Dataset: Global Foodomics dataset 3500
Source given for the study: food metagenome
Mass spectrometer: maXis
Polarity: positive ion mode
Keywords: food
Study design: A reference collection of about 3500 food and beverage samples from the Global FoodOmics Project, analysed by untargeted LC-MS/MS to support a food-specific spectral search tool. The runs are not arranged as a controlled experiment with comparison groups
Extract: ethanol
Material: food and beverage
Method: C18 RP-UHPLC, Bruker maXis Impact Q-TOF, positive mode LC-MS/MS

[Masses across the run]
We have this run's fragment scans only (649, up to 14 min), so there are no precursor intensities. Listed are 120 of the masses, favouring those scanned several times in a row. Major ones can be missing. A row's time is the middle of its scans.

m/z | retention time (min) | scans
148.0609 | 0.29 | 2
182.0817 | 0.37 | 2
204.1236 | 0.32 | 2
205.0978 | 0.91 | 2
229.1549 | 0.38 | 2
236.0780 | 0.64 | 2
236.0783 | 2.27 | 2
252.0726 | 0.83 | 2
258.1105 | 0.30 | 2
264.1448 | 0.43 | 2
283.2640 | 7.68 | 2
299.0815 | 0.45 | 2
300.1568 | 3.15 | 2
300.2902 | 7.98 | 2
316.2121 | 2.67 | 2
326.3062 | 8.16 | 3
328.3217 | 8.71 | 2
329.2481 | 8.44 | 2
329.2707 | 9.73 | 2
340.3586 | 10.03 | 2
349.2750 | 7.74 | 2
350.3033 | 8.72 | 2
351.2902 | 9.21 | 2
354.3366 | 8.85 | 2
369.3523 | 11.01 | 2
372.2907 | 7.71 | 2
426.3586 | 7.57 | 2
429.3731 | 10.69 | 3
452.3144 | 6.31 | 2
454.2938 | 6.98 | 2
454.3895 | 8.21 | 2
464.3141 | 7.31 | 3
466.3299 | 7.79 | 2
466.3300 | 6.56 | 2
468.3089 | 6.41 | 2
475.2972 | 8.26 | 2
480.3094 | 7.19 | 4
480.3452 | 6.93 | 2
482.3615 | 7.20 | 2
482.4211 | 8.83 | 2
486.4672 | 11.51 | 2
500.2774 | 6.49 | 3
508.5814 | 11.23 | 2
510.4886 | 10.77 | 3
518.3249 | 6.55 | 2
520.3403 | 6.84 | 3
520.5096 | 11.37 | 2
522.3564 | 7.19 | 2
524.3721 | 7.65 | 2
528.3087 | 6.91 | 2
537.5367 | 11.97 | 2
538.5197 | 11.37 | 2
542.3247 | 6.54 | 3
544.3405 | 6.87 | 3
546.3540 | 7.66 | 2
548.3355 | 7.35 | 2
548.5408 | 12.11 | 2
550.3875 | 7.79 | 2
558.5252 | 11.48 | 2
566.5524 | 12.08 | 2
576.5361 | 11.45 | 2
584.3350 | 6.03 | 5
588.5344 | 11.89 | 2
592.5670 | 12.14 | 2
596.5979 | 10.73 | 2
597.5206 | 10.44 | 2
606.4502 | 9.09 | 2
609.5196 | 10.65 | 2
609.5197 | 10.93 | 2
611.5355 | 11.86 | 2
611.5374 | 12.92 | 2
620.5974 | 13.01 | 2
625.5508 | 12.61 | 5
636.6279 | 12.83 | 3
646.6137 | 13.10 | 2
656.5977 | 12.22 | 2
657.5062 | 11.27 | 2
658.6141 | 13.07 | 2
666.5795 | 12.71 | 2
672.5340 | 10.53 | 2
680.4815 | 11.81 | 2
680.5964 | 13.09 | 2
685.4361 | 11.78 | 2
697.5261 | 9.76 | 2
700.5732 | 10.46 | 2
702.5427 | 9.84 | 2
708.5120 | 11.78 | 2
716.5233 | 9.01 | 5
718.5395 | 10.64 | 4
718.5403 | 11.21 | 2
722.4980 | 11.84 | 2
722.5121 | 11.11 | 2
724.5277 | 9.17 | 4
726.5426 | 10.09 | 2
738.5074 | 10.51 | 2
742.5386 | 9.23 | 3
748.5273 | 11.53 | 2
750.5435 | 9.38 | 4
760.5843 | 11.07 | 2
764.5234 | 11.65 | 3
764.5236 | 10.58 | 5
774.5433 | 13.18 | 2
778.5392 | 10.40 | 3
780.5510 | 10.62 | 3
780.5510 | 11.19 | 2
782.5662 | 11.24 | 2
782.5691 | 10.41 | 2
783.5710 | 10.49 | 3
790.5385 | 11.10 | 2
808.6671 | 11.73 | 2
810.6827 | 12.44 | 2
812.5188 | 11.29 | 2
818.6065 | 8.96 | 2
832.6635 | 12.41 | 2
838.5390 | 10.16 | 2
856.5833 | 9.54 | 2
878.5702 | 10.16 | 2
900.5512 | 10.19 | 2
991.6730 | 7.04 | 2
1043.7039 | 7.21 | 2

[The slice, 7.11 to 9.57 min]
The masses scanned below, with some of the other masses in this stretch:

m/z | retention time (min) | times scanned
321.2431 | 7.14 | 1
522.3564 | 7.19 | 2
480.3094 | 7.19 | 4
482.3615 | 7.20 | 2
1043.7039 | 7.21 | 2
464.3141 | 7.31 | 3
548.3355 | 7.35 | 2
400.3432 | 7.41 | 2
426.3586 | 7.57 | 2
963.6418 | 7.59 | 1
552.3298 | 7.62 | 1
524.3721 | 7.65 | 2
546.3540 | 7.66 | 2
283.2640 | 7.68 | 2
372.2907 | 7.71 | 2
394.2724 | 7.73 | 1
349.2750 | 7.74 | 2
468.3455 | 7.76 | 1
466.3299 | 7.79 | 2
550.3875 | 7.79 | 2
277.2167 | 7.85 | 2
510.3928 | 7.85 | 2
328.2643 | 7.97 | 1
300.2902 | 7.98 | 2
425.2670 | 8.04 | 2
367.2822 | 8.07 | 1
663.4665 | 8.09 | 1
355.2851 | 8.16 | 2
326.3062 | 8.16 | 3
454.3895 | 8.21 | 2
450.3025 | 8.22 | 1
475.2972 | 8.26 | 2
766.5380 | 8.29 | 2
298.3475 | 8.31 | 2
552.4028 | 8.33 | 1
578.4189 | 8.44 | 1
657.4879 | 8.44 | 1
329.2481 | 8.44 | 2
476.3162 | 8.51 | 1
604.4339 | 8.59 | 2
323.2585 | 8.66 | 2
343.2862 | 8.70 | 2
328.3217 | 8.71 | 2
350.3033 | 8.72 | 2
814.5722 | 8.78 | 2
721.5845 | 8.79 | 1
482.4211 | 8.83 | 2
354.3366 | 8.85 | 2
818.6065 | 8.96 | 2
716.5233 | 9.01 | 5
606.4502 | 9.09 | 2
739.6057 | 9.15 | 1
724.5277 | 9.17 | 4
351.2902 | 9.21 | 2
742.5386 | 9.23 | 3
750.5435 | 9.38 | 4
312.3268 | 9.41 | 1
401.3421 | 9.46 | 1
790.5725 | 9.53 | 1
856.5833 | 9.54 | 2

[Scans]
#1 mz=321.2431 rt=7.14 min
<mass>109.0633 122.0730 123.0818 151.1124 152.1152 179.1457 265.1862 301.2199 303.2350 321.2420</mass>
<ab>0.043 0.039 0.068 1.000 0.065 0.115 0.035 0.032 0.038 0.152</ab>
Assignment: Composition C20H33O3+; not identified further. This scan alone may not settle the call.
Peak formulas, by exact mass:
- 321.2420 C20H33O3+ (precursor)
- 151.1124 C10H15O+ (loss of C10H18O2)
- 123.0818 C8H11O+ (loss of C12H22O2)

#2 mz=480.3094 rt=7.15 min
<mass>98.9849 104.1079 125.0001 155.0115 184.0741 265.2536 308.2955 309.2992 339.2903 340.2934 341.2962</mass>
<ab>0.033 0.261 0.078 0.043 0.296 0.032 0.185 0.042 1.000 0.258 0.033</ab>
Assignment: Composition C23H47NO7P+; not identified further. Class: Glycerophospholipids.
Peak formulas, by exact mass:
- 339.2903 C21H39O3+ (loss of C2H8NO4P)
- 308.2955 C20H38NO+ (loss of C3H9O6P)
- 155.0115 C3H8O5P+
- 125.0001 C2H6O4P+
- 104.1079 C5H14NO+

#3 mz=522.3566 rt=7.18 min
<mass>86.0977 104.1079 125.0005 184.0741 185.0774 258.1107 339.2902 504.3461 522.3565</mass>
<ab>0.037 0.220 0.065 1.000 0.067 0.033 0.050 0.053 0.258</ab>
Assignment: [M+H]+ of LPC 18:1, C26H52NO7P (rule-based lipid annotation). The chain is known only by its carbons and double bonds.
Peak formulas, by exact mass:
- 522.3565 C26H53NO7P+ (precursor)
- 504.3461 C26H51NO6P+ (loss of H2O)
- 339.2902 C21H39O3+ (loss of C5H14NO4P)
- 125.0005 C2H6O4P+
- 104.1079 C5H14NO+

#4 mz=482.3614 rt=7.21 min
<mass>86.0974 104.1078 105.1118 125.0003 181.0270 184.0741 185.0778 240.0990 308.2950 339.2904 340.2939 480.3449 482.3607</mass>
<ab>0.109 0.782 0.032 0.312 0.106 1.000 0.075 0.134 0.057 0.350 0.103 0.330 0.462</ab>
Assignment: [M+H]+ of C24H52NO6P. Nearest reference: LPC O-16:0; the fit is partial. The spectrum gives chain length, not branching or attachment site. Compound class: ether lysophosphatidylcholine.
Peak formulas, by exact mass:
- 482.3607 C24H53NO6P+ (precursor)
- 125.0003 C2H6O4P+
- 104.1078 C5H14NO+
- 86.0974 C5H12N+

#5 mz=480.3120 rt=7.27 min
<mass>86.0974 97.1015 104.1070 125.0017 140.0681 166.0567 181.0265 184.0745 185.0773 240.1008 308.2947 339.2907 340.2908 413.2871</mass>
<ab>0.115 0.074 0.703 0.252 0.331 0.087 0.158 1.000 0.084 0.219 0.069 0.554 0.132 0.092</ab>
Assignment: Composition C23H47NO7P+; not identified further. Class: Glycerophospholipids.
Peak formulas, by exact mass:
- 339.2907 C21H39O3+ (loss of C2H8NO4P)
- 308.2947 C20H38NO+ (loss of C3H9O6P)
- 240.1008 C8H19NO5P+
- 181.0265 C5H10O5P+
- 104.1070 C5H14NO+
- 97.1015 C7H13+
- 86.0974 C5H12N+

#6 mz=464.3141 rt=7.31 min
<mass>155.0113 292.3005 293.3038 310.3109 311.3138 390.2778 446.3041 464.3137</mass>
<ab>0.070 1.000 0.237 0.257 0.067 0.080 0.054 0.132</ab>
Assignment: Likely formula C23H46NO6P ([M+H]+, ion C23H47NO6P+). Class: Glycerophospholipids.
Chance of each structure for C23H46NO6P [M+H]+:
- CCCCCC=CCC=CCCCCCCCCNCCOP(=O)(O)OCC(O)CO (in silico) 0.14
- other 0.86
Peak formulas, by exact mass:
- 464.3137 C23H47NO6P+ (precursor)
- 446.3041 C23H45NO5P+ (loss of H2O)
- 390.2778 C20H41NO4P+ (loss of C3H6O2)
- 310.3109 C20H40NO+ (loss of C3H7O5P)
- 292.3005 C20H38N+ (loss of C3H9O6P)
- 155.0113 C3H8O5P+

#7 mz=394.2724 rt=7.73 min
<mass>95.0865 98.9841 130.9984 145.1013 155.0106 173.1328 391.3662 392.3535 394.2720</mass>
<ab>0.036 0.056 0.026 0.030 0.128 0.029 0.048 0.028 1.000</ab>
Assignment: A weak lead: NAE 22:6, C24H37NO2, [M+Na]+. Another ion of the same compound would help confirm this.
Peak formulas, by exact mass:
- 394.2720 C24H37NNaO2+ (precursor)
- 173.1328 C13H17+
- 145.1013 C11H13+
- 95.0865 C7H11+

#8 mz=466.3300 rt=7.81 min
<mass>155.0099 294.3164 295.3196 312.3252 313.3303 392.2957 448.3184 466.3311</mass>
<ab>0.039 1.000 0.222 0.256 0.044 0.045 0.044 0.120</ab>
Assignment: A weak lead: LPE O-18:1, C23H48NO6P, [M+H]+. Another ion of the same compound would help confirm this.
Peak formulas, by exact mass:
- 466.3311 C23H49NO6P+ (precursor)
- 392.2957 C20H43NO4P+ (loss of C3H6O2)
- 294.3164 C20H40N+ (loss of C3H9O6P)

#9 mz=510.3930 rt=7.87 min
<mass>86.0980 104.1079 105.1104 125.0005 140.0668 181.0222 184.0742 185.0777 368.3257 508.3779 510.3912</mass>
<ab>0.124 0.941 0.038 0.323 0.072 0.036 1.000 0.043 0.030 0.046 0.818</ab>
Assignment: Likely the lipid LPC O-18:0 (C26H56NO6P, [M+H]+).
Peak formulas, by exact mass:
- 510.3912 C26H57NO6P+ (precursor)
- 125.0005 C2H6O4P+
- 104.1079 C5H14NO+

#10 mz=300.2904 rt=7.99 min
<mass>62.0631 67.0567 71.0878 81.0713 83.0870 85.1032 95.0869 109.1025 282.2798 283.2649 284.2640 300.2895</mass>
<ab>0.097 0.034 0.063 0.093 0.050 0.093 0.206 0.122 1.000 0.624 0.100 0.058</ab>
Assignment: [M+H]+ of C18H37NO2; probably Palmitoylethanolamide, CCCCCCCCCCCCCCCC(=O)NCCO or a near isomer. This scan alone may not settle the call.
Chance of each structure for C18H37NO2 [M+H]+:
- Palmitoylethanolamide, CCCCCCCCCCCCCCCC(=O)NCCO 0.38
- N-(3-hydroxypropyl)pentadecanamide, CCCCCCCCCCCCCCC(=O)NCCCO 0.04
- other 0.58
Peak formulas, by exact mass:
- 300.2895 C18H38NO2+ (precursor)
- 283.2649 C18H35O2+ (loss of NH3)
- 282.2798 C18H36NO+ (loss of H2O)
- 109.1025 C8H13+
- 95.0869 C7H11+

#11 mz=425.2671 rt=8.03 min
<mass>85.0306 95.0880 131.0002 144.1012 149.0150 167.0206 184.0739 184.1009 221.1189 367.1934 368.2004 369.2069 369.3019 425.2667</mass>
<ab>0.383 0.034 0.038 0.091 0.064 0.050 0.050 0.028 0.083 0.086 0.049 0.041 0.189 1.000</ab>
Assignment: Tentative composition C20H42O7P+. This scan alone may not settle the call.

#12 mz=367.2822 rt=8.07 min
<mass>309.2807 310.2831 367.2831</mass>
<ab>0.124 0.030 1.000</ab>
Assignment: Tentative composition C20H40NaO4+. Another ion of the same compound would help confirm this.
Peak formulas, by exact mass:
- 367.2831 C20H40NaO4+ (precursor)
- 309.2807 C20H37O2+

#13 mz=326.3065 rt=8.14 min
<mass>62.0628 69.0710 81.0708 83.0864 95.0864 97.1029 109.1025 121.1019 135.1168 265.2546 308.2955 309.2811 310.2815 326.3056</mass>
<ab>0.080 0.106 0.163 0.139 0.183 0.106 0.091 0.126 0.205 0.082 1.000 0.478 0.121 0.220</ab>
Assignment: A weak lead: NAE 18:1, C20H39NO2, [M+H]+.
Peak formulas, by exact mass:
- 326.3056 C20H40NO2+ (precursor)
- 309.2811 C20H37O2+ (loss of NH3)
- 308.2955 C20H38NO+ (loss of H2O)
- 265.2546 C18H33O+ (loss of C2H7NO)
- 135.1168 C10H15+
- 121.1019 C9H13+
- 109.1025 C8H13+
- 95.0864 C7H11+
- 83.0864 C6H11+
- 81.0708 C6H9+
- 69.0710 C5H9+

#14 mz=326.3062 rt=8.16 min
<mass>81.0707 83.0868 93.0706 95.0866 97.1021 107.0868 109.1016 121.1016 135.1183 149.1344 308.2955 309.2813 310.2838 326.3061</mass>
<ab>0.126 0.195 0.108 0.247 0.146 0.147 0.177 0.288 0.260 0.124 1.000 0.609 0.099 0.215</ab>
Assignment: A weak lead: NAE 18:1, C20H39NO2, [M+H]+.
Peak formulas, by exact mass:
- 326.3061 C20H40NO2+ (precursor)
- 309.2813 C20H37O2+ (loss of NH3)
- 308.2955 C20H38NO+ (loss of H2O)
- 135.1183 C10H15+
- 121.1016 C9H13+
- 109.1016 C8H13+
- 107.0868 C8H11+
- 97.1021 C7H13+
- 95.0866 C7H11+
- 93.0706 C7H9+
- 83.0868 C6H11+
- 81.0707 C6H9+

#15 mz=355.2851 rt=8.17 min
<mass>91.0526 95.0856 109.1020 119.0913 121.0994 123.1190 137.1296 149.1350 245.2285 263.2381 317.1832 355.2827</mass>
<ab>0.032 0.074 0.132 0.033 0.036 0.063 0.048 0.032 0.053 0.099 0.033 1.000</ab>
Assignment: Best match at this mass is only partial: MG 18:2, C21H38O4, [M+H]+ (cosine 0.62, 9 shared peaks). Tentative formulas, best first: C21H39O4+ 0.62. The first would be C21H38O4 as [M+H]+. If C21H39O4+: fragments: 263.2381 C18H31O+, 245.2285 C18H29+, 109.1020 C8H13+, 95.0856 C7H11+.

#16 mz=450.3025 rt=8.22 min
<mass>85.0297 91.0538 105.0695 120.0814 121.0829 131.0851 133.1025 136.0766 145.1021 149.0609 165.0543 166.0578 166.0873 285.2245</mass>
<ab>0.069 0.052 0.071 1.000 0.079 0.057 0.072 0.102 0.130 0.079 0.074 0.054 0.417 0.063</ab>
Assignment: A weak lead: FA 20:5 amide of phenylalanine, C29H39NO3, [M+H]+.
Peak formulas, by exact mass:
- 166.0873 C9H12NO2+
- 149.0609 C9H9O2+
- 145.1021 C11H13+
- 136.0766 C8H10NO+
- 133.1025 C10H13+
- 120.0814 C8H10N+
- 105.0695 C8H9+
- 91.0538 C7H7+
- 85.0297 C4H5O2+

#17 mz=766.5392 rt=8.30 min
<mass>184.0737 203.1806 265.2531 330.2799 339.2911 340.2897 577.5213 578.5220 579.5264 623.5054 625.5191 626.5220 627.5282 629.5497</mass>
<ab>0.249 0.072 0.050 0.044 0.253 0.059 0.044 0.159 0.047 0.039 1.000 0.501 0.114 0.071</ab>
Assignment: Composition C43H77NO8P+; not identified further. Class: Glycerophospholipids.
Peak formulas, by exact mass:
- 577.5213 C37H69O4+ (loss of C6H8NO4P)
- 339.2911 C21H39O3+
- 330.2799 C22H36NO+
- 265.2531 C18H33O+
- 203.1806 C15H23+

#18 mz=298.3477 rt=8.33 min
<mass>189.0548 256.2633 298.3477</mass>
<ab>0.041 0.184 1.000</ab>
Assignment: Composition C20H44N+; not identified further. This scan alone may not settle the call.

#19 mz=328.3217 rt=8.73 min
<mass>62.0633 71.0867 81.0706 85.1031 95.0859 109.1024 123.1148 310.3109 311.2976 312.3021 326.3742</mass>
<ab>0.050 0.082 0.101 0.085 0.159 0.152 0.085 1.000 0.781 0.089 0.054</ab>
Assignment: [M+H]+ of C20H41NO2; probably NAE 18:0, CCCCCCCCCCCCCCCCCC(=O)NCCO or a near isomer. Class: Organonitrogen compounds.
Peak formulas, by exact mass:
- 310.3109 C20H40NO+ (loss of H2O)
- 109.1024 C8H13+
- 95.0859 C7H11+
- 81.0706 C6H9+
- 71.0867 C5H11+

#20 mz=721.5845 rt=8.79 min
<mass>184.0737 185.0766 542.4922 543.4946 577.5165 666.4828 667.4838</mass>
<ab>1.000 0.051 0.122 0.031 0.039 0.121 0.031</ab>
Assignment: A weak lead: PC O-31:1, C39H78NO7P, [M+NH4]+.

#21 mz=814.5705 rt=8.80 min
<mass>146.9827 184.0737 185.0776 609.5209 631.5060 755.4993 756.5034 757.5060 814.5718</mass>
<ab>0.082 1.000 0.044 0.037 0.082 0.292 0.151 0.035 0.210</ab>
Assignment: Tentative composition C46H82NNaO7P+. Another ion of the same compound would help confirm this.
Peak formulas, by exact mass:
- 814.5718 C46H82NNaO7P+ (precursor)
- 755.4993 C43H73NaO7P+ (loss of C3H9N)
- 146.9827 C2H5NaO4P+

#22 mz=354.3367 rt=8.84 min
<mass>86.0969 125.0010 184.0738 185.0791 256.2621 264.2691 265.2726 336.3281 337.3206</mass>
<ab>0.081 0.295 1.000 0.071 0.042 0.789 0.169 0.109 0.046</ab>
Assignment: Precursor loses H2O to 336.3281. Small ions: 86.0969 C5H12N+.

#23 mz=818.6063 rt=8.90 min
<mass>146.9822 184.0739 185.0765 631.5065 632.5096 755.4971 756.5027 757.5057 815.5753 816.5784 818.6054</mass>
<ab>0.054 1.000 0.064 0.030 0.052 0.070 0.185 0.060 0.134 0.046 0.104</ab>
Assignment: Likely formula C48H84NO7P ([M+H]+, ion C48H85NO7P+). Class: Glycerophospholipids.

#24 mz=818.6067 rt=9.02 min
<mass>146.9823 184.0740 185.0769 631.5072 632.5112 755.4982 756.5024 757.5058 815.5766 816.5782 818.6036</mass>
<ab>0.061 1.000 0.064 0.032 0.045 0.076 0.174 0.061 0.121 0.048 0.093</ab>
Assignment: Likely formula C48H84NO7P ([M+H]+, ion C48H85NO7P+). Class: Glycerophospholipids.

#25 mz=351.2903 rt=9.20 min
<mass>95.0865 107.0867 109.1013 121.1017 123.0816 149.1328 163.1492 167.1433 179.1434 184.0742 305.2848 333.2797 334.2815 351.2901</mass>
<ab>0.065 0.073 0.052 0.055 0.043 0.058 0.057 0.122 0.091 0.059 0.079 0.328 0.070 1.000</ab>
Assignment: Tentatively 3,4-Dimethyl-5-pentyl-2-furanundecanoic acid, CCCCCc1oc(CCCCCCCCCCC(=O)O)c(C)c1C or a related isomer (C22H38O3, [M+H]+).
Peak formulas, by exact mass:
- 351.2901 C22H39O3+ (precursor)
- 333.2797 C22H37O2+ (loss of H2O)
- 305.2848 C21H37O+ (loss of CH2O2)
- 179.1434 C12H19O+ (loss of C10H20O2)
- 167.1433 C11H19O+ (loss of C11H20O2)
- 163.1492 C12H19+ (loss of C10H20O3)
- 149.1328 C11H17+
- 123.0816 C8H11O+
- 121.1017 C9H13+
- 109.1013 C8H13+
- 107.0867 C8H11+
- 95.0865 C7H11+

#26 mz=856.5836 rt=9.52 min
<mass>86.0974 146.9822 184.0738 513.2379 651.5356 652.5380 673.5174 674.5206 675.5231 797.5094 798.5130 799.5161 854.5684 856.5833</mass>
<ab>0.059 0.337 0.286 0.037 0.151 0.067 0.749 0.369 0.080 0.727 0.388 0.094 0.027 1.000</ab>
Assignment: A weak lead: PC 40:6, C48H84NO8P, [M+Na]+.
Peak formulas, by exact mass:
- 856.5833 C48H84NNaO8P+ (precursor)
- 797.5094 C45H75NaO8P+ (loss of C3H9N)
- 513.2379 C27H39NaO6P+
- 146.9822 C2H5NaO4P+
- 86.0974 C5H12N+

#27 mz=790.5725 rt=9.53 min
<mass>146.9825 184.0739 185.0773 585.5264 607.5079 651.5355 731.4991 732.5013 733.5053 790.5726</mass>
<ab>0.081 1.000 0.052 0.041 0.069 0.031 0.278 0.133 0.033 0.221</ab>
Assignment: Tentative composition C44H82NNaO7P+. Class: Glycerophospholipids.
Peak formulas, by exact mass:
- 790.5726 C44H82NNaO7P+ (precursor)
- 731.4991 C41H73NaO7P+ (loss of C3H9N)
- 146.9825 C2H5NaO4P+

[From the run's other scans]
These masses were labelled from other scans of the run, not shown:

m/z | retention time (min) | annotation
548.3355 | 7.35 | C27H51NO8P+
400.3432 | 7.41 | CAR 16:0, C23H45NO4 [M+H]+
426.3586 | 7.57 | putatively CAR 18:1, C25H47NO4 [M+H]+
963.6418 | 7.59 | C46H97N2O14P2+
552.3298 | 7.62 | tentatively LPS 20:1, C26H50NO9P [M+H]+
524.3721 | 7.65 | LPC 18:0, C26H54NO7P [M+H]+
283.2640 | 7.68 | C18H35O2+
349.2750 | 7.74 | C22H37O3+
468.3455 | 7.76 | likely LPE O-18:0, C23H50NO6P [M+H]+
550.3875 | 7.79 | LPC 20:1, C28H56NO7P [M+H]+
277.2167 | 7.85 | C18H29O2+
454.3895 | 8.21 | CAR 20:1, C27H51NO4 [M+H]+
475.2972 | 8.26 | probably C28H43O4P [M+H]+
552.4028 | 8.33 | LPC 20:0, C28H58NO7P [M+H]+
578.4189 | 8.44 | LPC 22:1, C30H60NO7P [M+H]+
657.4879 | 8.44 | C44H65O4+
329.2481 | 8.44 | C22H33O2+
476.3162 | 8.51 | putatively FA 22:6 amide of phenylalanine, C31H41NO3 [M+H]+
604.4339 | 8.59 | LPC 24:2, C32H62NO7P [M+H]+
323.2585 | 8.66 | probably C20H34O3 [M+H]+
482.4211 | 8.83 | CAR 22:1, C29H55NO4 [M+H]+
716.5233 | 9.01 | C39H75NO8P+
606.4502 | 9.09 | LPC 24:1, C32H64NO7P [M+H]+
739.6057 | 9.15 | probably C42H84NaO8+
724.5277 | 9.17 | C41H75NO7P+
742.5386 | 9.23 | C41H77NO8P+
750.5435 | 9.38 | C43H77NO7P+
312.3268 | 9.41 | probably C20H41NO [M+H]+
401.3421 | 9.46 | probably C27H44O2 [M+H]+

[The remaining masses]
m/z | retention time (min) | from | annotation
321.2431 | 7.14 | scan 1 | probably C20H33O3+
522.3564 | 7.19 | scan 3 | LPC 18:1, C26H52NO7P [M+H]+
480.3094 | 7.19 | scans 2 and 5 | C23H47NO7P+
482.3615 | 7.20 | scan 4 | tentatively LPC O-16:0 or an isomer, C24H52NO6P [M+H]+
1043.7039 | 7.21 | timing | probably [2M+H]+ of the molecule that gives 522.3564 (LPC 18:1)
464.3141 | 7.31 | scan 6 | probably C23H46NO6P [M+H]+
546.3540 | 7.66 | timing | probably [M+Na]+ of the molecule that gives 524.3721 (LPC 18:0)
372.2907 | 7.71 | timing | probably [M+H]+ of the molecule that gives 394.2724 (tentatively NAE 22:6)
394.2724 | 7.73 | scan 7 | tentatively NAE 22:6, C24H37NO2 [M+Na]+
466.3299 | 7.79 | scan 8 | tentatively LPE O-18:1, C23H48NO6P [M+H]+
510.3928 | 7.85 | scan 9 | likely LPC O-18:0, C26H56NO6P [M+H]+
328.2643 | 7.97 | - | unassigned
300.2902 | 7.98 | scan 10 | likely Palmitoylethanolamide or an isomer, C18H37NO2 [M+H]+
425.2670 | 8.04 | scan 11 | tentatively C20H42O7P+
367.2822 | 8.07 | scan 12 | tentatively C20H40NaO4+
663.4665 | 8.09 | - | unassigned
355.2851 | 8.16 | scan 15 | unassigned
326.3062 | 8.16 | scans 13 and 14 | tentatively NAE 18:1, C20H39NO2 [M+H]+
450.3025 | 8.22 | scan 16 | tentatively FA 20:5 amide of phenylalanine, C29H39NO3 [M+H]+
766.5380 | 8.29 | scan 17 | C43H77NO8P+
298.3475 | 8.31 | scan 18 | probably C20H44N+
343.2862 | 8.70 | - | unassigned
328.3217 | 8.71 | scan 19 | likely NAE 18:0 or an isomer, C20H41NO2 [M+H]+
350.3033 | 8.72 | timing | probably [M+Na]+ of the molecule that gives 328.3217 (likely NAE 18:0 or an isomer)
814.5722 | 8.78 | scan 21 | tentatively C46H82NNaO7P+
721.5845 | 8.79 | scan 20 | tentatively PC O-31:1, C39H78NO7P [M+NH4]+
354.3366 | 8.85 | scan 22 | unassigned
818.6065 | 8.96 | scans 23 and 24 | probably C48H84NO7P [M+H]+
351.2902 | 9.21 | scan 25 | tentatively 3,4-Dimethyl-5-pentyl-2-furanundecanoic acid or an isomer, C22H38O3 [M+H]+
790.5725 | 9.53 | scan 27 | tentatively C44H82NNaO7P+
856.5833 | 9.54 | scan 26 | tentatively PC 40:6, C48H84NO8P [M+Na]+

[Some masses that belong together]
- At 7.19 min, 2 masses probably come from one molecule, LPC 18:1 (C26H52NO7P): 522.3564 [M+H]+ and 1043.7039 [2M+H]+.
- At 7.65 min, 2 masses probably come from one molecule, LPC 18:0 (C26H54NO7P): 524.3721 [M+H]+ and 546.3540 [M+Na]+.
- At 7.73 min, 2 masses probably come from one molecule, tentatively NAE 22:6 (C24H37NO2): 394.2724 [M+Na]+ and 372.2907 [M+H]+.
- At 8.71 min, 2 masses probably come from one molecule, likely NAE 18:0 or an isomer (C20H41NO2): 328.3217 [M+H]+ and 350.3033 [M+Na]+.